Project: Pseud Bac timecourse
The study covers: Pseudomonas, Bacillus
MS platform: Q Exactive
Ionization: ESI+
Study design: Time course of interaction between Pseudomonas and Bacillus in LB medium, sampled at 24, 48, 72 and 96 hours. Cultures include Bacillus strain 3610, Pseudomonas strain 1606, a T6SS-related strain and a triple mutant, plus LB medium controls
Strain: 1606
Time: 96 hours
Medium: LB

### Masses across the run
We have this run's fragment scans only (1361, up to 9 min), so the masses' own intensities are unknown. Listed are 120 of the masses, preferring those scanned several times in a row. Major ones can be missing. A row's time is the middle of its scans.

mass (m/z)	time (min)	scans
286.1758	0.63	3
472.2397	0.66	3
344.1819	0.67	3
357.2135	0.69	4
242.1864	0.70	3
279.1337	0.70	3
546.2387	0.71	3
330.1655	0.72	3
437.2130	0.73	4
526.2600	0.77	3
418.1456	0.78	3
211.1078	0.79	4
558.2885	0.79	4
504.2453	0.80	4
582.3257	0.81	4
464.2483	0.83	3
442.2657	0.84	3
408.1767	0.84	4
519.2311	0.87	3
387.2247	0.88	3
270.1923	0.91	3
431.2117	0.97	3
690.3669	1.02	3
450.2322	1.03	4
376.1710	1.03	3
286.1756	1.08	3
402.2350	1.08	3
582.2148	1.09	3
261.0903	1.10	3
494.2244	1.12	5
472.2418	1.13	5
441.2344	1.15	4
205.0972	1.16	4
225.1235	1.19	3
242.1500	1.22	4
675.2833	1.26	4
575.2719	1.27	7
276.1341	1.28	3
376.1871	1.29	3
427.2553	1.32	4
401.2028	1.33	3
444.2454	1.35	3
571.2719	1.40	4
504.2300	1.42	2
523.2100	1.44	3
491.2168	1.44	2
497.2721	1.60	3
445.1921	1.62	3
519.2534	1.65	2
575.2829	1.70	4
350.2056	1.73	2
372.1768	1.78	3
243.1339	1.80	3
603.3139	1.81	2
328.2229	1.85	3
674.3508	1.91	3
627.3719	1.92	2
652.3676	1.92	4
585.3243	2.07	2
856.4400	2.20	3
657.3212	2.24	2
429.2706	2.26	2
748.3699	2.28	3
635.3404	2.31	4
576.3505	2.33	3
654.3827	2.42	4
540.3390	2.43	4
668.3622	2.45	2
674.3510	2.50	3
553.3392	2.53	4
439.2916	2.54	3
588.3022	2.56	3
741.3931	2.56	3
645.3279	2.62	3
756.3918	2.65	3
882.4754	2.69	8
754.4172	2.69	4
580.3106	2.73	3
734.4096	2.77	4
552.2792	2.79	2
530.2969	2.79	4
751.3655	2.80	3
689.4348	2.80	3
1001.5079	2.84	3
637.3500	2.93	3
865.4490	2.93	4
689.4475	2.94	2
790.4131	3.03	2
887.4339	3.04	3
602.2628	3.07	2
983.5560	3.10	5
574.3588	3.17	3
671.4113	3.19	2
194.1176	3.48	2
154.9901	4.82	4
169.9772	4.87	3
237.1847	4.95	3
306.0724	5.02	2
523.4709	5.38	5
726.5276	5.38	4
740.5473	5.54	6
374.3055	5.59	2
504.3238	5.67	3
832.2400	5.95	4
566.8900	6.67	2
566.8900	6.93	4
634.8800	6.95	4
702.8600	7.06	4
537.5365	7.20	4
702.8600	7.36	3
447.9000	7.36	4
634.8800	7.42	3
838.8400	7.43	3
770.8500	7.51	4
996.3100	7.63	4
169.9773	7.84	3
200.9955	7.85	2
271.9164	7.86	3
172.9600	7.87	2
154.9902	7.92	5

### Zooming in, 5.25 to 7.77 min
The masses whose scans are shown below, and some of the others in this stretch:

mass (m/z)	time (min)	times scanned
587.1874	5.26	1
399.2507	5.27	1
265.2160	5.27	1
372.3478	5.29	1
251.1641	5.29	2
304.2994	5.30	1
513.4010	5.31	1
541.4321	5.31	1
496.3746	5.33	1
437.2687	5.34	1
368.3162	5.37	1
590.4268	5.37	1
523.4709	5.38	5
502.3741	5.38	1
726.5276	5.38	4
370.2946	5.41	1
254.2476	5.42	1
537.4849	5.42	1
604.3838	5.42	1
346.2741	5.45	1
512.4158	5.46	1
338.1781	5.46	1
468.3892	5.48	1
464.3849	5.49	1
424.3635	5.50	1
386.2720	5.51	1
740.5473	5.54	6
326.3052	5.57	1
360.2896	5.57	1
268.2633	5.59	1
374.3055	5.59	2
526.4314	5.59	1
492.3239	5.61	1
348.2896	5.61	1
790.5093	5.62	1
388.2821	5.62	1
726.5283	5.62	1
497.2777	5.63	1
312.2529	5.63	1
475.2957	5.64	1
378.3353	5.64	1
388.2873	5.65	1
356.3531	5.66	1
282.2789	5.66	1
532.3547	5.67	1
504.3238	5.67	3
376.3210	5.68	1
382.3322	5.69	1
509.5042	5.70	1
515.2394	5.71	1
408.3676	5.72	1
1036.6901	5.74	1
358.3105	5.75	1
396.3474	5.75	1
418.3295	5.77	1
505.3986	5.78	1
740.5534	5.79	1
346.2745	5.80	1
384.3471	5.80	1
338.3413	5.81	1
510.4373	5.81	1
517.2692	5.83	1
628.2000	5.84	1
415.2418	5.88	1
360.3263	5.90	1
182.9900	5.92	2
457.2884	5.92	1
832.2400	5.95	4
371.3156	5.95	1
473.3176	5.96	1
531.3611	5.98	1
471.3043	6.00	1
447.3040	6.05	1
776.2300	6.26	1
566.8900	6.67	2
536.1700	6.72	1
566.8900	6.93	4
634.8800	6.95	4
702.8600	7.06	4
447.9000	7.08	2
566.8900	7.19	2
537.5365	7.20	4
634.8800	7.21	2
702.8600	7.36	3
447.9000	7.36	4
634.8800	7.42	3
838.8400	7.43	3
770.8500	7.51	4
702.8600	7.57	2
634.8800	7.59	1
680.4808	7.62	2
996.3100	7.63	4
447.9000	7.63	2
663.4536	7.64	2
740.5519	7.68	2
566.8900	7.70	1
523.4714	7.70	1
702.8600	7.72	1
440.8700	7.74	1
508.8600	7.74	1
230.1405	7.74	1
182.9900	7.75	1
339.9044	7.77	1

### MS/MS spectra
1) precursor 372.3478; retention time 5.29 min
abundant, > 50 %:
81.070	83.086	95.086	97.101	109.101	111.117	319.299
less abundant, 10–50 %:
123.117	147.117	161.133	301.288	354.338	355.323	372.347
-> Composition C22H46NO3+; not identified further.
Fragment ions: 81.070 = C6H9+; 83.086 = C6H11+; 95.086 = C7H11+; 97.101 = C7H13+; 109.101 = C8H13+; 111.117 = C8H15+; 123.117 = C9H15+; 147.117 = C11H15+; 161.133 = C12H17+; 301.288 = C22H37+; 319.299 = C22H39O+; 354.338 = C22H44NO2+; 372.347 = C22H46NO3+ precursor

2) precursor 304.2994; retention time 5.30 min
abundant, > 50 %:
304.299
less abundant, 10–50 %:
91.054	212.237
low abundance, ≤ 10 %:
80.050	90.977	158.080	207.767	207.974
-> Benzododecinium, CCCCCCCCCCCC[N+](C)(C)Cc1ccccc1 or a close isomer (C21H38N, [M]+).
Fragment ions: 80.050 = C5H6N+; 91.054 = C7H7+; 212.237 = C14H30N+; 304.299 = C21H38N+ precursor

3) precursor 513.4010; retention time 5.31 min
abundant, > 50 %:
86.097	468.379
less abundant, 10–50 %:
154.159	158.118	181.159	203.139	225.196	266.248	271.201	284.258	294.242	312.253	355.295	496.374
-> C27H53N4O5+; most likely C27H49N3O5 as [M+NH4]+. No structure assigned. Likely class: Peptidomimetics.
Fragment ions: 86.097 = C5H12N+; 154.159 = C10H20N+; 158.118 = C8H16NO2+; 181.159 = C12H21O+; 203.139 = C9H19N2O3+; 225.196 = C13H25N2O+; 266.248 = C17H32NO+; 271.201 = C14H27N2O3+; 284.258 = C17H34NO2+; 294.242 = C18H32NO2+; 312.253 = C18H34NO3+; 355.295 = C20H39N2O3+; 468.379 = C26H50N3O4+; 496.374 = C27H50N3O5+

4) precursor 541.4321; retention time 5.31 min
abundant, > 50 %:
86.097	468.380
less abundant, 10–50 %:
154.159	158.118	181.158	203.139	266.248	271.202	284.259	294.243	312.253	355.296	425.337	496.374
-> C29H57N4O5+; most likely C29H53N3O5 as [M+NH4]+. No structure assigned.
Fragment ions: 86.097 = C5H12N+; 154.159 = C10H20N+; 158.118 = C8H16NO2+; 181.158 = C12H21O+; 203.139 = C9H19N2O3+; 266.248 = C17H32NO+; 271.202 = C14H27N2O3+; 284.259 = C17H34NO2+; 294.243 = C18H32NO2+; 312.253 = C18H34NO3+; 355.296 = C20H39N2O3+; 425.337 = C24H45N2O4+; 468.380 = C26H50N3O4+; 496.374 = C27H50N3O5+

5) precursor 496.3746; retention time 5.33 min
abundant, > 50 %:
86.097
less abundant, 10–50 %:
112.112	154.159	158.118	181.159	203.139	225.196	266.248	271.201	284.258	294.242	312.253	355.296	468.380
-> Elutes with scan 3, and together they fit one molecule, C27H49N3O5, as [M+NH4]+ there and [M+H]+ here. So this ion is probably C27H50N3O5+.
Candidates for C27H49N3O5 [M+H]+, with the chance of each: CCCCCCCCCC1CC(=O)NC(CC(C)C)C(=O)NC(CC(C)C)C(=O)NC(C)C(=O)O1 (in silico): 0.14; CCCCCCCCCC1CC(=O)NC(CC(C)C)C(=O)NC(C)C(=O)NC(CC(C)C)C(=O)O1 (in silico): 0.03; other: 0.83
Fragment ions: 86.097 = C5H12N+; 112.112 = C7H14N+; 154.159 = C10H20N+; 158.118 = C8H16NO2+; 181.159 = C12H21O+; 203.139 = C9H19N2O3+; 225.196 = C13H25N2O+; 266.248 = C17H32NO+; 271.201 = C14H27N2O3+; 284.258 = C17H34NO2+; 294.242 = C18H32NO2+; 312.253 = C18H34NO3+; 355.296 = C20H39N2O3+; 468.380 = C26H50N3O4+

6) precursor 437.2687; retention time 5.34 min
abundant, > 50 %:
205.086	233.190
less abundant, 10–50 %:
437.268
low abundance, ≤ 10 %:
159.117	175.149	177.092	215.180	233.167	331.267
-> Composition C28H37O4+; not identified further.
Fragment ions: 205.086 = C12H13O3+; 233.190 = C16H25O+; 437.268 = C28H37O4+ precursor

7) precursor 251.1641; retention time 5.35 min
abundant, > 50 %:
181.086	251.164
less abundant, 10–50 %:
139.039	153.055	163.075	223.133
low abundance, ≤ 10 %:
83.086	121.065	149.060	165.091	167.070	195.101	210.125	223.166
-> Composition C15H23O3+; not identified further.
Fragment ions: 139.039 = C7H7O3+; 149.060 = C9H9O2+; 153.055 = C8H9O3+; 163.075 = C10H11O2+; 167.070 = C9H11O3+; 181.086 = C10H13O3+; 223.133 = C13H19O3+; 251.164 = C15H23O3+ precursor

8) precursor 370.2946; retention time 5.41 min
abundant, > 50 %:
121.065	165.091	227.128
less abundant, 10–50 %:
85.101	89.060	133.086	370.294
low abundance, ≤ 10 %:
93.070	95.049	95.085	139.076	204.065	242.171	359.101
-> C21H40NO4+; most likely C21H36O4 as [M+NH4]+. No structure assigned. Likely class: Phenol ethers.
Candidates for C21H36O4 [M+NH4]+, with the chance of each: CCCCCCC(C)(C)c1ccc(OCCOCCOCCO)cc1: 0.29; other: 0.71
Fragment ions: 85.101 = C6H13+; 93.070 = C7H9+; 95.049 = C6H7O+; 121.065 = C8H9O+; 139.076 = C8H11O2+; 165.091 = C10H13O2+; 227.128 = C12H19O4+; 370.294 = C21H40NO4+ precursor

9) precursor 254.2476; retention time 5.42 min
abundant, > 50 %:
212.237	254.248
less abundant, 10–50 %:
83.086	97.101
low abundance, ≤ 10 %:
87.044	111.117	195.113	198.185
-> Composition C16H32NO+; not identified further.
Fragment ions: 83.086 = C6H11+; 97.101 = C7H13+; 111.117 = C8H15+; 212.237 = C14H30N+; 254.248 = C16H32NO+ precursor

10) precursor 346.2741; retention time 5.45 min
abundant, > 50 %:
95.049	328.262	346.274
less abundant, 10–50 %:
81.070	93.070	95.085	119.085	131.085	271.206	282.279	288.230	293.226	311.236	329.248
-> Composition C22H36NO2+; not identified further.
Fragment ions: 81.070 = C6H9+; 93.070 = C7H9+; 95.049 = C6H7O+; 95.085 = C7H11+; 119.085 = C9H11+; 131.085 = C10H11+; 271.206 = C19H27O+; 293.226 = C22H29+; 311.236 = C22H31O+; 328.262 = C22H34NO+; 329.248 = C22H33O2+; 346.274 = C22H36NO2+ precursor

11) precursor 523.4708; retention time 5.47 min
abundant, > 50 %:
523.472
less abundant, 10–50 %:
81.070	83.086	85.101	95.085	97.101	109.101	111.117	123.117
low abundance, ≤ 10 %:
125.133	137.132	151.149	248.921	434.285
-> Ion formula probably C33H63O4+.
Fragment ions: 81.070 = C6H9+; 83.086 = C6H11+; 85.101 = C6H13+; 95.085 = C7H11+; 97.101 = C7H13+; 109.101 = C8H13+; 111.117 = C8H15+; 123.117 = C9H15+; 125.133 = C9H17+; 137.132 = C10H17+; 151.149 = C11H19+; 523.472 = C33H63O4+ precursor

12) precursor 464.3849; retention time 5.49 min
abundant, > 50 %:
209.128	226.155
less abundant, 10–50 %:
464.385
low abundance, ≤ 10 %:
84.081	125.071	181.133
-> Composition C27H50N3O3+; not identified further.
Fragment ions: 84.081 = C5H10N+; 125.071 = C6H9N2O+; 209.128 = C11H17N2O2+; 226.155 = C11H20N3O2+; 464.385 = C27H50N3O3+ precursor

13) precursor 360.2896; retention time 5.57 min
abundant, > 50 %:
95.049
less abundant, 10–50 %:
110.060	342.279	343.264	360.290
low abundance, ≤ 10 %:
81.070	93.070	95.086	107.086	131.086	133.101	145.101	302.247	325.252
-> Composition C23H38NO2+; not identified further.
Fragment ions: 81.070 = C6H9+; 93.070 = C7H9+; 95.049 = C6H7O+; 95.086 = C7H11+; 107.086 = C8H11+; 110.060 = C6H8NO+; 131.086 = C10H11+; 133.101 = C10H13+; 145.101 = C11H13+; 302.247 = C20H32NO+; 325.252 = C23H33O+; 342.279 = C23H36NO+; 343.264 = C23H35O2+; 360.290 = C23H38NO2+ precursor

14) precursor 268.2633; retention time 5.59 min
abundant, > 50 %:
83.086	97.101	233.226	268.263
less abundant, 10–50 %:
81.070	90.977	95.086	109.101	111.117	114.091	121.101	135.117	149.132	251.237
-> Composition C17H34NO+; not identified further. Likely class: Fatty Acyls.
Fragment ions: 81.070 = C6H9+; 83.086 = C6H11+; 95.086 = C7H11+; 97.101 = C7H13+; 109.101 = C8H13+; 111.117 = C8H15+; 114.091 = C6H12NO+; 121.101 = C9H13+; 135.117 = C10H15+; 233.226 = C17H29+; 251.237 = C17H31O+; 268.263 = C17H34NO+ precursor

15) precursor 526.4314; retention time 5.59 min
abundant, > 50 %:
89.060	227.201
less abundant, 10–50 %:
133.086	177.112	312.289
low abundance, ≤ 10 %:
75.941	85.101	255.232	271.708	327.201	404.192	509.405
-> C27H60NO8+; most likely C27H56O8 as [M+NH4]+. No structure assigned. Likely class: Organooxygen compounds.
Candidates for C27H56O8 [M+NH4]+, with the chance of each: CCCCCCCCCCCCCOCCOCCOCCOCCOCCOCCOCCO: 0.45; CC(C)CCCCCCCCCCOCCOCCOCCOCCOCCOCCOCCO: 0.06; other: 0.49
Fragment ions: 85.101 = C6H13+; 227.201 = C14H27O2+; 255.232 = C16H31O2+; 327.201 = C14H31O8+; 509.405 = C27H57O8+

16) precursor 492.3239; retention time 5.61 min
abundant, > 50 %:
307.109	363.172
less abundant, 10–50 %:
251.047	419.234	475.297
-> [M+NH4]+ of C28H43O4P; best candidate, uncertain: bis(2,4-ditert-butylphenyl) hydrogen phosphate, CC(C)(C)c1ccc(OP(=O)(O)Oc2ccc(C(C)(C)C)cc2C(C)(C)C)c(C(C)(C)C)c1.
Candidates for C28H43O4P [M+NH4]+, with the chance of each: bis(2,4-ditert-butylphenyl) hydrogen phosphate, CC(C)(C)c1ccc(OP(=O)(O)Oc2ccc(C(C)(C)C)cc2C(C)(C)C)c(C(C)(C)C)c1: 0.64; bis(2,6-ditert-butylphenyl) hydrogen phosphate, CC(C)(C)c1cccc(C(C)(C)C)c1OP(=O)(O)Oc1c(C(C)(C)C)cccc1C(C)(C)C: 0.04; bis(3,5-ditert-butylphenyl) hydrogen phosphate, CC(C)(C)c1cc(OP(=O)(O)Oc2cc(C(C)(C)C)cc(C(C)(C)C)c2)cc(C(C)(C)C)c1: 0.03; other: 0.29
Fragment ions: 251.047 = C12H12O4P+; 307.109 = C16H20O4P+; 363.172 = C20H28O4P+; 419.234 = C24H36O4P+; 475.297 = C28H44O4P+

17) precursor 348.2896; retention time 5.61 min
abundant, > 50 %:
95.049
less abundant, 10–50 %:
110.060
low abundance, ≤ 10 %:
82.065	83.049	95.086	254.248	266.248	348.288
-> Composition C22H38NO2+; not identified further.
Fragment ions: 82.065 = C5H8N+; 83.049 = C5H7O+; 95.049 = C6H7O+; 110.060 = C6H8NO+; 348.288 = C22H38NO2+ precursor

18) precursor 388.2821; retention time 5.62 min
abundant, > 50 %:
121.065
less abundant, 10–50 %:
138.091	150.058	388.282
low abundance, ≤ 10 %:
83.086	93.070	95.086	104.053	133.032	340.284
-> C24H38NO3+; most likely C24H37NO3 as [M+H]+. No structure assigned.
Fragment ions: 121.065 = C8H9O+; 138.091 = C8H12NO+; 388.282 = C24H38NO3+ precursor

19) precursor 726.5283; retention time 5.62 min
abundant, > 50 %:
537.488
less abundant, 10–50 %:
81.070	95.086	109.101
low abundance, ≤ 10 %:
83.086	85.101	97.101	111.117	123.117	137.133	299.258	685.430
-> Level 3: PG 31:0 | C37H73O10P | [M+NH4]+.
Fragment ions: 81.070 = C6H9+; 83.086 = C6H11+; 85.101 = C6H13+; 95.086 = C7H11+; 97.101 = C7H13+; 109.101 = C8H13+; 111.117 = C8H15+; 123.117 = C9H15+; 299.258 = C18H35O3+; 537.488 = C34H65O4+

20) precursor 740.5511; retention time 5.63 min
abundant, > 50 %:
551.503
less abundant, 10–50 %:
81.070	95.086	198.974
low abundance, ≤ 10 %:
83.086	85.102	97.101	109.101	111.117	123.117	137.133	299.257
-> Candidate ion formulas, none certain: C38H78NO12+ 0.81. Under C38H78NO12+: fragment formulas: 551.503 C35H67O4+, 299.257 C18H35O3+, 123.117 C9H15+, 109.101 C8H13+, 97.101 C7H13+, 95.086 C7H11+, 83.086 C6H11+, 81.070 C6H9+. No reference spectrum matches.

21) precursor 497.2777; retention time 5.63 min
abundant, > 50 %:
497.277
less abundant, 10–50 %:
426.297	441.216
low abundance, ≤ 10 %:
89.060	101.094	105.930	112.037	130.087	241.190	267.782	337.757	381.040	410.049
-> Appears at about the same time as scan 16, and the two masses fit one molecule, C28H43O4P, as [M+NH4]+ there and [M+Na]+ here. That would make the ion C28H43NaO4P+.

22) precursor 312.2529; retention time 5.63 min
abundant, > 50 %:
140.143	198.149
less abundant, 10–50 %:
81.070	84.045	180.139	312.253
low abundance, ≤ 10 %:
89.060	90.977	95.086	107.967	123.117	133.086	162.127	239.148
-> Ion formula probably C18H34NO3+.
Fragment ions: 81.070 = C6H9+; 84.045 = C4H6NO+; 123.117 = C9H15+; 140.143 = C9H18N+; 162.127 = C11H16N+; 180.139 = C11H18NO+; 198.149 = C11H20NO2+; 312.253 = C18H34NO3+ precursor

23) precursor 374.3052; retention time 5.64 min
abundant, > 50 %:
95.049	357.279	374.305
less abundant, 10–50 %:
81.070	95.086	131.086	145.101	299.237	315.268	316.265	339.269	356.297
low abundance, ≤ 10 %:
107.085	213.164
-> Composition C24H40NO2+; not identified further.
Fragment ions: 81.070 = C6H9+; 95.049 = C6H7O+; 95.086 = C7H11+; 107.085 = C8H11+; 131.086 = C10H11+; 145.101 = C11H13+; 213.164 = C16H21+; 299.237 = C21H31O+; 315.268 = C22H35O+; 316.265 = C21H34NO+; 339.269 = C24H35O+; 357.279 = C24H37O2+; 374.305 = C24H40NO2+ precursor

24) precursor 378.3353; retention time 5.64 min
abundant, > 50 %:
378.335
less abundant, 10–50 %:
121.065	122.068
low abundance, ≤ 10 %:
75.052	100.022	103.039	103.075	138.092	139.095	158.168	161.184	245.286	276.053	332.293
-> Composition C22H45NNaO2+; not identified further. Another ion of the same compound would help confirm this.

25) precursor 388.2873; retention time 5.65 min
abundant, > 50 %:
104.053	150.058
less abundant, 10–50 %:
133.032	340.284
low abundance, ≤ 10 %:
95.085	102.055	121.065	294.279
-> Putatively Met-C16:0 (C21H41NO3S, [M+H]+): CCCCCCCCCCCCCCCC(=O)NC(CCSC)C(=O)O Chain, branch and double-bond positions are not determined.
Fragment ions: 95.085 = C7H11+; 102.055 = C4H8NO2+; 104.053 = C4H10NS+; 133.032 = C5H9O2S+; 150.058 = C5H12NO2S+; 294.279 = C19H36NO+; 340.284 = C20H38NO3+

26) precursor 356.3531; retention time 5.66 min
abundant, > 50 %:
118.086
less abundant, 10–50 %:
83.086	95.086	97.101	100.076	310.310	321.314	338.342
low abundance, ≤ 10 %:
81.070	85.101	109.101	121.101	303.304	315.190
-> Composition C22H46NO2+; not identified further.
Fragment ions: 81.070 = C6H9+; 83.086 = C6H11+; 85.101 = C6H13+; 95.086 = C7H11+; 97.101 = C7H13+; 100.076 = C5H10NO+; 109.101 = C8H13+; 118.086 = C5H12NO2+; 303.304 = C22H39+; 310.310 = C20H40NO+; 321.314 = C22H41O+; 338.342 = C22H44NO+

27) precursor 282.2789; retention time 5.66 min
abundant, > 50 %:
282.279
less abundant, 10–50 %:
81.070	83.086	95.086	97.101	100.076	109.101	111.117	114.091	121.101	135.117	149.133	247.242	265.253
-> Composition C18H36NO+; not identified further.
Fragment ions: 81.070 = C6H9+; 83.086 = C6H11+; 95.086 = C7H11+; 97.101 = C7H13+; 100.076 = C5H10NO+; 109.101 = C8H13+; 111.117 = C8H15+; 114.091 = C6H12NO+; 121.101 = C9H13+; 135.117 = C10H15+; 149.133 = C11H17+; 247.242 = C18H31+; 265.253 = C18H33O+; 282.279 = C18H36NO+ precursor

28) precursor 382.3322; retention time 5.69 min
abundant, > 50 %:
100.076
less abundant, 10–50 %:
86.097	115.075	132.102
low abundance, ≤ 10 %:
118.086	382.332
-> A weak lead: FA 18:1 amide of valine, C23H43NO3, [M+H]+.
Fragment ions: 86.097 = C5H12N+; 100.076 = C5H10NO+; 115.075 = C6H11O2+; 118.086 = C5H12NO2+; 132.102 = C6H14NO2+; 382.332 = C23H44NO3+ precursor

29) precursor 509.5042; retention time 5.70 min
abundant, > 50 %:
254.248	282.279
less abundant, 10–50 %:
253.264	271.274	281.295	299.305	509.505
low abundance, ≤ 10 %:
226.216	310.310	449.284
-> C32H65N2O2+; most likely C32H64N2O2 as [M+H]+. No structure assigned.
Candidates for C32H64N2O2 [M+H]+, with the chance of each: N-[2-(tetradecanoylamino)ethyl]hexadecanamide, CCCCCCCCCCCCCCCC(=O)NCCNC(=O)CCCCCCCCCCCCC: 0.50; other: 0.50
Fragment ions: 226.216 = C14H28NO+; 253.264 = C16H33N2+; 254.248 = C16H32NO+; 271.274 = C16H35N2O+; 281.295 = C18H37N2+; 282.279 = C18H36NO+; 299.305 = C18H39N2O+; 310.310 = C20H40NO+; 509.505 = C32H65N2O2+ precursor

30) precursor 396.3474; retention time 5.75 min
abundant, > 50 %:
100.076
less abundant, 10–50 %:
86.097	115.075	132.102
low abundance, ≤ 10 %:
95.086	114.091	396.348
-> A weak lead: FA 18:1 amide of leucine, C24H45NO3, [M+H]+.
Fragment ions: 86.097 = C5H12N+; 100.076 = C5H10NO+; 115.075 = C6H11O2+; 132.102 = C6H14NO2+; 396.348 = C24H46NO3+ precursor

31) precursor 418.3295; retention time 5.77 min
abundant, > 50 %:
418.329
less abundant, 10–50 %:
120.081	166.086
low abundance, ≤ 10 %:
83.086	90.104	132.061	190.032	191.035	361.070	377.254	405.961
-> Appears at about the same time as scan 30, and the two masses fit one molecule, C24H45NO3, as [M+H]+ there and [M+Na]+ here. A weak lead: FA 18:1 amide of leucine, C24H45NO3, [M+Na]+. Another ion of the same compound would help confirm this.
Fragment ions: 83.086 = C6H11+; 120.081 = C8H10N+; 166.086 = C9H12NO2+; 418.329 = C24H45NNaO3+ precursor

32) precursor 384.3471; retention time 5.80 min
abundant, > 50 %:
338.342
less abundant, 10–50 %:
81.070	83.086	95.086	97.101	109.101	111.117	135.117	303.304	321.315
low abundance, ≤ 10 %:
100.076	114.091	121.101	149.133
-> C23H46NO3+; most likely C23H45NO3 as [M+H]+. No structure assigned.
Candidates for C23H45NO3 [M+H]+, with the chance of each: 23-amino-23-oxotricosanoic acid, NC(=O)CCCCCCCCCCCCCCCCCCCCCC(=O)O: 0.14; other: 0.86
Fragment ions: 81.070 = C6H9+; 83.086 = C6H11+; 95.086 = C7H11+; 97.101 = C7H13+; 100.076 = C5H10NO+; 109.101 = C8H13+; 111.117 = C8H15+; 114.091 = C6H12NO+; 121.101 = C9H13+; 135.117 = C10H15+; 149.133 = C11H17+; 303.304 = C22H39+; 321.315 = C22H41O+; 338.342 = C22H44NO+

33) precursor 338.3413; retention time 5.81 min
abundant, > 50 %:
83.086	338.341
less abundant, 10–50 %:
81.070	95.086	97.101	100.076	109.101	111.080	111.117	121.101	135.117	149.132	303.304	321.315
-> Composition C22H44NO+; not identified further.
Fragment ions: 81.070 = C6H9+; 83.086 = C6H11+; 95.086 = C7H11+; 97.101 = C7H13+; 100.076 = C5H10NO+; 109.101 = C8H13+; 111.080 = C7H11O+; 111.117 = C8H15+; 121.101 = C9H13+; 135.117 = C10H15+; 149.132 = C11H17+; 303.304 = C22H39+; 321.315 = C22H41O+; 338.341 = C22H44NO+ precursor

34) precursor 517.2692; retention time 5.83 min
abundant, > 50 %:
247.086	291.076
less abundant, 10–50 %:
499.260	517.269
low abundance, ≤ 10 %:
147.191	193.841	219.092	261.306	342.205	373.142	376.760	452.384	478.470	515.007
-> Ion formula probably C31H37N2O5+.
Fragment ions: 219.092 = C15H11N2+; 247.086 = C16H11N2O+; 291.076 = C17H11N2O3+; 342.205 = C21H28NO3+; 373.142 = C24H21O4+; 499.260 = C31H35N2O4+; 517.269 = C31H37N2O5+ precursor

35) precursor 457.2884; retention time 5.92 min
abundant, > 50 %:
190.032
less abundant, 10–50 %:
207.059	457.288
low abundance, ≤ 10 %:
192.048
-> Candidate ion formulas, none certain: C27H41N2O2S+ 0.13. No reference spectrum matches.

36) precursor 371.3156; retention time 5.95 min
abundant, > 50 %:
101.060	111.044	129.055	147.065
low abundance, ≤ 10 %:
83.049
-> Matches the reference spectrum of Di(2-ethylhexyl) adipate. Formula C22H42O4, ion [M+H]+, structure CCCCC(CC)COC(=O)CCCCC(=O)OCC(CC)CCCC.
Fragment ions: 83.049 = C5H7O+; 101.060 = C5H9O2+; 111.044 = C6H7O2+; 129.055 = C6H9O3+; 147.065 = C6H11O4+

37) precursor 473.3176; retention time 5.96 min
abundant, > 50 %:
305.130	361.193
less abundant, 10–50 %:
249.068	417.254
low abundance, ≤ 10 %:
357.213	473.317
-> C29H46O3P+; most likely C29H45O3P as [M+H]+. No structure assigned. Likely class: Benzene and substituted derivatives.
Candidates for C29H45O3P [M+H]+, with the chance of each: CC(C)(C)c1ccc(OP(C)(=O)Oc2ccc(C(C)(C)C)cc2C(C)(C)C)c(C(C)(C)C)c1: 0.25; bis(2,4-ditert-butylphenyl) methyl phosphite, COP(Oc1ccc(C(C)(C)C)cc1C(C)(C)C)Oc1ccc(C(C)(C)C)cc1C(C)(C)C: 0.14; Cc1cc(C(C)(C)C)c(OP(O)Oc2ccc(C(C)(C)C)cc2C(C)(C)C)c(C(C)(C)C)c1: 0.11; other: 0.50
Fragment ions: 249.068 = C13H14O3P+; 305.130 = C17H22O3P+; 361.193 = C21H30O3P+; 417.254 = C25H38O3P+; 473.317 = C29H46O3P+ precursor

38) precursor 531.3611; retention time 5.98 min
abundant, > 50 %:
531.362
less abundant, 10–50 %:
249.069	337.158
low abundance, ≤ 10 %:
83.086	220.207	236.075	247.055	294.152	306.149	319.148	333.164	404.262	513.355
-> Candidate ion formulas, none certain: C31H51N2O3S+ 0.35. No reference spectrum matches.

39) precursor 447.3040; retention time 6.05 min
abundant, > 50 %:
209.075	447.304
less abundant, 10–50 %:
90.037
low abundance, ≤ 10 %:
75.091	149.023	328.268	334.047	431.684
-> Candidate ion formulas, none certain: C26H43N2O2S+ 0.16. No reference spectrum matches.

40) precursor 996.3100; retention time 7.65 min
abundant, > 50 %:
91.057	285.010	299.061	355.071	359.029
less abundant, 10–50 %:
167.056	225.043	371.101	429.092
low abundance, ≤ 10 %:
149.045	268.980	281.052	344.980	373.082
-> Reads as siloxane background ion.

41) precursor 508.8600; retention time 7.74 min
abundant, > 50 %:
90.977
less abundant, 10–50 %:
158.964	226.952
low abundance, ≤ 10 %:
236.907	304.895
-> Reads as inorganic or metal-containing ion.

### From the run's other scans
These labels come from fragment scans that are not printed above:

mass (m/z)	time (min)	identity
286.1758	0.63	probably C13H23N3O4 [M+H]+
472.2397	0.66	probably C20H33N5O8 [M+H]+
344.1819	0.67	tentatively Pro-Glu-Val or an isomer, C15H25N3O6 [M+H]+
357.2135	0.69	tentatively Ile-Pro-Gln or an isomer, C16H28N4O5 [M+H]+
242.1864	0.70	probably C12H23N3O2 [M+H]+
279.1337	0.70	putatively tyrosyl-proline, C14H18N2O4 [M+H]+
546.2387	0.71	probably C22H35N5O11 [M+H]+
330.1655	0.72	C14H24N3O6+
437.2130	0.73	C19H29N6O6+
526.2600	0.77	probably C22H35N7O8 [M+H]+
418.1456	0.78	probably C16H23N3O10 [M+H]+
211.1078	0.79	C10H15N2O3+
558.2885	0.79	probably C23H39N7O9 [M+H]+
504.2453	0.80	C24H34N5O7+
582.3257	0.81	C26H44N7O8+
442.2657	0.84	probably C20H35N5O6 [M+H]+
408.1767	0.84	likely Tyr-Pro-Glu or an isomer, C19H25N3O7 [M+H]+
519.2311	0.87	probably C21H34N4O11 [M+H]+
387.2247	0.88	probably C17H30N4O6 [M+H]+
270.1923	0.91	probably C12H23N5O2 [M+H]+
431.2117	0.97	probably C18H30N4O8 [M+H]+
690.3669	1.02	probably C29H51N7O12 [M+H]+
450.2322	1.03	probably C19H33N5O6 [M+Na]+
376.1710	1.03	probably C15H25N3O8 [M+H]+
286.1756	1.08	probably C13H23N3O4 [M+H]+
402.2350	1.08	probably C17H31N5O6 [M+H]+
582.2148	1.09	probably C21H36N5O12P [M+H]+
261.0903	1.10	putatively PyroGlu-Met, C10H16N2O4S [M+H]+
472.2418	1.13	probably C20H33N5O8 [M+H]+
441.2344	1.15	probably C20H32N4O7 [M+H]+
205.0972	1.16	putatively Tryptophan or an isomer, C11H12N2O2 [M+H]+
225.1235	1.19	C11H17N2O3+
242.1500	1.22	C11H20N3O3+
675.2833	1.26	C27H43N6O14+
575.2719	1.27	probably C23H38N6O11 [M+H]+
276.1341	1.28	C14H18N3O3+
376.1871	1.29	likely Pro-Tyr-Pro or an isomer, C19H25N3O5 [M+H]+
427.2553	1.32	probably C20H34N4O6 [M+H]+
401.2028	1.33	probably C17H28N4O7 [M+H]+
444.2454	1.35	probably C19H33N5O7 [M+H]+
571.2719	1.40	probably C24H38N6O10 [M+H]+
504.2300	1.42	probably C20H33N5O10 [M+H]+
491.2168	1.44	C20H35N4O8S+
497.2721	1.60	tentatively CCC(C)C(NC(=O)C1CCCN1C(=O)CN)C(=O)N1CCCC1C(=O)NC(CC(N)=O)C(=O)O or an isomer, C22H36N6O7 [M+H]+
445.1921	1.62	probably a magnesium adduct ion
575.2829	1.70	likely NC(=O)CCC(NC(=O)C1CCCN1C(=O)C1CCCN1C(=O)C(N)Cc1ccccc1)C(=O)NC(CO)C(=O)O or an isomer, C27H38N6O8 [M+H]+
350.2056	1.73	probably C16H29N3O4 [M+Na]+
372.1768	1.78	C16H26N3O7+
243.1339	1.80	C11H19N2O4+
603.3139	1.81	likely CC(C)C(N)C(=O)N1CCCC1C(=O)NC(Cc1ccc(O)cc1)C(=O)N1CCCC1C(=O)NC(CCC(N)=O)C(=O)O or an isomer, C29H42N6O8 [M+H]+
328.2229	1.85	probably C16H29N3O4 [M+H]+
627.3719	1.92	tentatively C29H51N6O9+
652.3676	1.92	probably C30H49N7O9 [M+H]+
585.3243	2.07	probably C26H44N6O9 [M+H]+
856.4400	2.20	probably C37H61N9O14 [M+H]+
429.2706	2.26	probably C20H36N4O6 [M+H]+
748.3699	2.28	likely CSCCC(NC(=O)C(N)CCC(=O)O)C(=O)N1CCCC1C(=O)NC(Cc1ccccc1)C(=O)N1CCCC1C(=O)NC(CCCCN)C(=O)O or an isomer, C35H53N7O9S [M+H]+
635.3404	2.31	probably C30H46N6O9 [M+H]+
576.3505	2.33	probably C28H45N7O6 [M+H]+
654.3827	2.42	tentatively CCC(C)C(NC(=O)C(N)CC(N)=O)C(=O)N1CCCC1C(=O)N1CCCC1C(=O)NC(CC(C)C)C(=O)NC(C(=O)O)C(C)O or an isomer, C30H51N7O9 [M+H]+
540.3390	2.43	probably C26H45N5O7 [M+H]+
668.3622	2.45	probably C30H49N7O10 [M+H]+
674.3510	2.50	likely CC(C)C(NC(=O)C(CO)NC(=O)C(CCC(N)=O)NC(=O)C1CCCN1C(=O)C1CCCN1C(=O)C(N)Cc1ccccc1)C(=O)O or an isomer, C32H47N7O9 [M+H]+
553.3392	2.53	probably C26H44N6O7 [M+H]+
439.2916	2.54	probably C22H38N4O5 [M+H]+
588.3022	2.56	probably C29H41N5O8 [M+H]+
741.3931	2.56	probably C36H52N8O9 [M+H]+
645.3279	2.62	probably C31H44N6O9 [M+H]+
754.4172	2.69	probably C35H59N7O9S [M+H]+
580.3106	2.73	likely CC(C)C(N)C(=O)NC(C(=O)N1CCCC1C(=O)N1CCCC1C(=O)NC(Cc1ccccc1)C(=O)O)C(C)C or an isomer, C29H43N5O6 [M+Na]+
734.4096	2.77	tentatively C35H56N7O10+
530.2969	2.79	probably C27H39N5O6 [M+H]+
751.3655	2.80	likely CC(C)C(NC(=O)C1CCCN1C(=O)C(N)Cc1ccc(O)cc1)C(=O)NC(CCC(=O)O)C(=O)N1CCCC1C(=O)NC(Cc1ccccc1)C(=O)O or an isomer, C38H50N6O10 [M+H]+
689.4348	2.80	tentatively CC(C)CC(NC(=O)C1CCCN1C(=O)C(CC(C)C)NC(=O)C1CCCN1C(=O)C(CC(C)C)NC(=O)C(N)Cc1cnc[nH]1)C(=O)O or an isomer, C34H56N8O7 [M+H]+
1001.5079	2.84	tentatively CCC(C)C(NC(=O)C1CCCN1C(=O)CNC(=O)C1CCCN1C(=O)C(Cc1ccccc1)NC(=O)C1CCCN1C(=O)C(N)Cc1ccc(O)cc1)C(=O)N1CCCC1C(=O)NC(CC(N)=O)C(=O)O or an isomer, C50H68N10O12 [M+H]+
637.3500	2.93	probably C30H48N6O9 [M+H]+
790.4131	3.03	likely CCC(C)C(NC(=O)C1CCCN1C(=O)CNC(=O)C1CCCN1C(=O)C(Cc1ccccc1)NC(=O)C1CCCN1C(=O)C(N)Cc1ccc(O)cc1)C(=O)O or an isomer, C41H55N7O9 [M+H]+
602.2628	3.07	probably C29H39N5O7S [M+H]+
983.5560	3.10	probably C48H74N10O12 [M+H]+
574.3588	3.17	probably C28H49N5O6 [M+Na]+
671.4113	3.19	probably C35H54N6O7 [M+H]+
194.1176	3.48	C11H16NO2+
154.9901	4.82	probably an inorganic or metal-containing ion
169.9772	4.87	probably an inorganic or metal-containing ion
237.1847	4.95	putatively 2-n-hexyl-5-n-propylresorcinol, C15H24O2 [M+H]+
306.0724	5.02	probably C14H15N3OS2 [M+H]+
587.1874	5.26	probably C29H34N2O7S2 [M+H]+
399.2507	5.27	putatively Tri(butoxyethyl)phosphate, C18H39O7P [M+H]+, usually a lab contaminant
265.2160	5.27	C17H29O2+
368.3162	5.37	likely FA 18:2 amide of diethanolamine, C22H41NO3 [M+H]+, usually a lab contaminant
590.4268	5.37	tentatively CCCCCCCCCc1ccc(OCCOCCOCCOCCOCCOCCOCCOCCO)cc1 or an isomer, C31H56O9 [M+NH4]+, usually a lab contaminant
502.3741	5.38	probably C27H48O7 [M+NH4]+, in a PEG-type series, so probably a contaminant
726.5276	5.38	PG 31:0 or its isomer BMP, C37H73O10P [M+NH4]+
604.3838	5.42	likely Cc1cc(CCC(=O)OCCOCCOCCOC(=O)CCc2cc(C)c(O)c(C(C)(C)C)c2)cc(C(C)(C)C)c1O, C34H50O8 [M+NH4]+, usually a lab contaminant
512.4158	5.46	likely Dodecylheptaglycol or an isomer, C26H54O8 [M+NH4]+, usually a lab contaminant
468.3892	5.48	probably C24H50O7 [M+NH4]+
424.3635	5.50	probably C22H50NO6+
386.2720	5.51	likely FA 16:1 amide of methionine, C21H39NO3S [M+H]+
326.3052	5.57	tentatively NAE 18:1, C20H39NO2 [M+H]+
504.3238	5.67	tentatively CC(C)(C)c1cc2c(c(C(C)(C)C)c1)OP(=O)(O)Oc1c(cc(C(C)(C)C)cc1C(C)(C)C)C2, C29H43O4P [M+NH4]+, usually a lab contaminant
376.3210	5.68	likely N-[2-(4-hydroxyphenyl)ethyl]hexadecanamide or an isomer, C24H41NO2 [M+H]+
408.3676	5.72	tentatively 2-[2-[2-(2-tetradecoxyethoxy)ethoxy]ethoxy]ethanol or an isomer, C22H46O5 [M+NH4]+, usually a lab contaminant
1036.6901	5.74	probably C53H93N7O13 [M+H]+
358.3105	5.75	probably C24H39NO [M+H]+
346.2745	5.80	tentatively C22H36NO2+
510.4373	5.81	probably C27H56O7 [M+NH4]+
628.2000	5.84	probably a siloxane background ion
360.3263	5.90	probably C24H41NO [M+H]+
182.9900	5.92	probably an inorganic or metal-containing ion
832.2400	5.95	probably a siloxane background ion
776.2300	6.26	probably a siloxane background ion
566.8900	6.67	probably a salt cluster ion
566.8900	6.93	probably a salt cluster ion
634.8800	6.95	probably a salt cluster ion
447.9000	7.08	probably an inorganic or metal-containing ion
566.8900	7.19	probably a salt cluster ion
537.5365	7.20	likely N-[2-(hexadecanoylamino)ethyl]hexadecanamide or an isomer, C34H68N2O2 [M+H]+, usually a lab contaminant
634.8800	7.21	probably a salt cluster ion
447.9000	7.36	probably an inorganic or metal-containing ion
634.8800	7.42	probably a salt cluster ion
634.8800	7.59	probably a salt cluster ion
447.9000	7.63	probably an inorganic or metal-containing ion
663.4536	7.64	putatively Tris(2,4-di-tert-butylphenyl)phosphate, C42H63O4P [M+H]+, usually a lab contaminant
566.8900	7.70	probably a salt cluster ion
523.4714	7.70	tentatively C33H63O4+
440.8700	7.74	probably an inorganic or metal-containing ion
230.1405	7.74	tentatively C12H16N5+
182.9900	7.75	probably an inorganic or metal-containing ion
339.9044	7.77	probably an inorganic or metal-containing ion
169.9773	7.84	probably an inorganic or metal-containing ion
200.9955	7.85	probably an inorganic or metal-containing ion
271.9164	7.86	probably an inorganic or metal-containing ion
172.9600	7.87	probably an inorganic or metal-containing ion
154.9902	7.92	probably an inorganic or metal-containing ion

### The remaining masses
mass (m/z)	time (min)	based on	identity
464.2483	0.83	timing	probably [M+Na]+ of the molecule that gives 442.2657 (C20H35N5O6)
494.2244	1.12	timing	probably [M+Na]+ of the molecule that gives 472.2418 (C20H33N5O8)
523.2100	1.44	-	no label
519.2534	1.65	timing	probably [M+Na]+ of the molecule that gives 497.2721 (C22H36N6O7)
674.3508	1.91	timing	probably [M+Na]+ of the molecule that gives 652.3676 (C30H49N7O9)
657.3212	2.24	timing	probably [M+Na]+ of the molecule that gives 635.3404 (C30H46N6O9)
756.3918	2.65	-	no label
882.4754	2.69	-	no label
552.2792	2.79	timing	probably [M+Na]+ of the molecule that gives 530.2969 (C27H39N5O6)
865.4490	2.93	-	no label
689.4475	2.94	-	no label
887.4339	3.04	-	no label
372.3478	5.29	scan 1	C22H46NO3+
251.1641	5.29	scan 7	C15H23O3+
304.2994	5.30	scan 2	Benzododecinium or an isomer, C21H38N [M]+, usually a lab contaminant
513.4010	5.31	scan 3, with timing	probably [M+NH4]+ of the molecule that gives 496.3746 (C27H49N3O5)
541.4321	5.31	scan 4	probably C29H53N3O5 [M+NH4]+
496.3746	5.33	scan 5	probably C27H49N3O5 [M+H]+
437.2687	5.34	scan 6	C28H37O4+
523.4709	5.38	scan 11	tentatively C33H63O4+
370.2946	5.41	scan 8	probably C21H36O4 [M+NH4]+, in a PEG-type series, so probably a contaminant
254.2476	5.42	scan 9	C16H32NO+
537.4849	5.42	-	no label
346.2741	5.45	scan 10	C22H36NO2+
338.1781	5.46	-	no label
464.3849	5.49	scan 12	C27H50N3O3+
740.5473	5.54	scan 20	no label
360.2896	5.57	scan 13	C23H38NO2+
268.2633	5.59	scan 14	C17H34NO+
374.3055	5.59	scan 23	C24H40NO2+
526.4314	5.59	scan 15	probably C27H56O8 [M+NH4]+
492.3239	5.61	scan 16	tentatively bis(2,4-ditert-butylphenyl) hydrogen phosphate, C28H43O4P [M+NH4]+, usually a lab contaminant
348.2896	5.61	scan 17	C22H38NO2+
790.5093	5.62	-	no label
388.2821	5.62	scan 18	probably C24H37NO3 [M+H]+
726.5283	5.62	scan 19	PG 31:0 or its isomer BMP, C37H73O10P [M+NH4]+
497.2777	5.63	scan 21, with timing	probably [M+Na]+ of the molecule that gives 492.3239 (C28H43O4P), usually a lab contaminant
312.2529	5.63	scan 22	tentatively C18H34NO3+
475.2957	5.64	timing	probably [M+H]+ of the molecule that gives 492.3239 (C28H43O4P), usually a lab contaminant
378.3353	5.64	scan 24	probably C22H45NNaO2+
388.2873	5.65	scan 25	putatively Met-C16:0 or an isomer, C21H41NO3S [M+H]+
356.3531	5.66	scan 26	C22H46NO2+
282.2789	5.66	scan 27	C18H36NO+
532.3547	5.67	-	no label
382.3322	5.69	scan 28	tentatively FA 18:1 amide of valine, C23H43NO3 [M+H]+
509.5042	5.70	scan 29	probably C32H64N2O2 [M+H]+
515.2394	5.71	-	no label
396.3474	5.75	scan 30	tentatively FA 18:1 amide of leucine, C24H45NO3 [M+H]+
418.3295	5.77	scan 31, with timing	probably [M+Na]+ of the molecule that gives 396.3474 (tentatively FA 18:1 amide of leucine)
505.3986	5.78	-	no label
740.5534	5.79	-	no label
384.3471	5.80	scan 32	probably C23H45NO3 [M+H]+
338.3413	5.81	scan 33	C22H44NO+
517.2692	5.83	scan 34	tentatively C31H37N2O5+
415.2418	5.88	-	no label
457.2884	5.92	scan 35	no label
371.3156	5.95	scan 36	putatively Di(2-ethylhexyl) adipate, C22H42O4 [M+H]+, usually a lab contaminant
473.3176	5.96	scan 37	probably C29H45O3P [M+H]+
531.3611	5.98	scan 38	no label
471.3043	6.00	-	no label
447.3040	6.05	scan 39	no label
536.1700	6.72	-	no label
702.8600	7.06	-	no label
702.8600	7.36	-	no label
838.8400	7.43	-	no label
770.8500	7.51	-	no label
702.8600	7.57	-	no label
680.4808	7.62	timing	probably [M+NH4]+ of the molecule that gives 663.4536 (putatively Tris(2,4-di-tert-butylphenyl)phosphate), usually a lab contaminant
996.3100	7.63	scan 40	probably a siloxane background ion
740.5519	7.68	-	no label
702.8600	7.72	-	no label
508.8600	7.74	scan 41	probably an inorganic or metal-containing ion

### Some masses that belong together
- At 0.84 min, 2 masses probably come from one molecule, C20H35N5O6: 442.2657 [M+H]+ and 464.2483 [M+Na]+.
- At 1.13 min, 2 masses probably come from one molecule, C20H33N5O8: 472.2418 [M+H]+ and 494.2244 [M+Na]+.
- At 1.60 min, 2 masses probably come from one molecule, tentatively CCC(C)C(NC(=O)C1CCCN1C(=O)CN)C(=O)N1CCCC1C(=O)NC(CC(N)=O)C(=O)O or an isomer (C22H36N6O7): 497.2721 [M+H]+ and 519.2534 [M+Na]+.
- At 1.92 min, 2 masses probably come from one molecule, C30H49N7O9: 652.3676 [M+H]+ and 674.3508 [M+Na]+.
- At 2.31 min, 2 masses probably come from one molecule, C30H46N6O9: 635.3404 [M+H]+ and 657.3212 [M+Na]+.
- At 2.79 min, 2 masses probably come from one molecule, C27H39N5O6: 530.2969 [M+H]+ and 552.2792 [M+Na]+.
- At 5.33 min, 2 masses probably come from one molecule, C27H49N3O5: 496.3746 [M+H]+ and 513.4010 [M+NH4]+.
- At 5.61 min, 3 masses probably come from one molecule, tentatively bis(2,4-ditert-butylphenyl) hydrogen phosphate (C28H43O4P), usually a lab contaminant: 492.3239 [M+NH4]+, 475.2957 [M+H]+ and 497.2777 [M+Na]+.
- At 5.75 min, 2 masses probably come from one molecule, tentatively FA 18:1 amide of leucine (C24H45NO3): 396.3474 [M+H]+ and 418.3295 [M+Na]+.
- At 7.64 min, 2 masses probably come from one molecule, putatively Tris(2,4-di-tert-butylphenyl)phosphate (C42H63O4P), usually a lab contaminant: 663.4536 [M+H]+ and 680.4808 [M+NH4]+.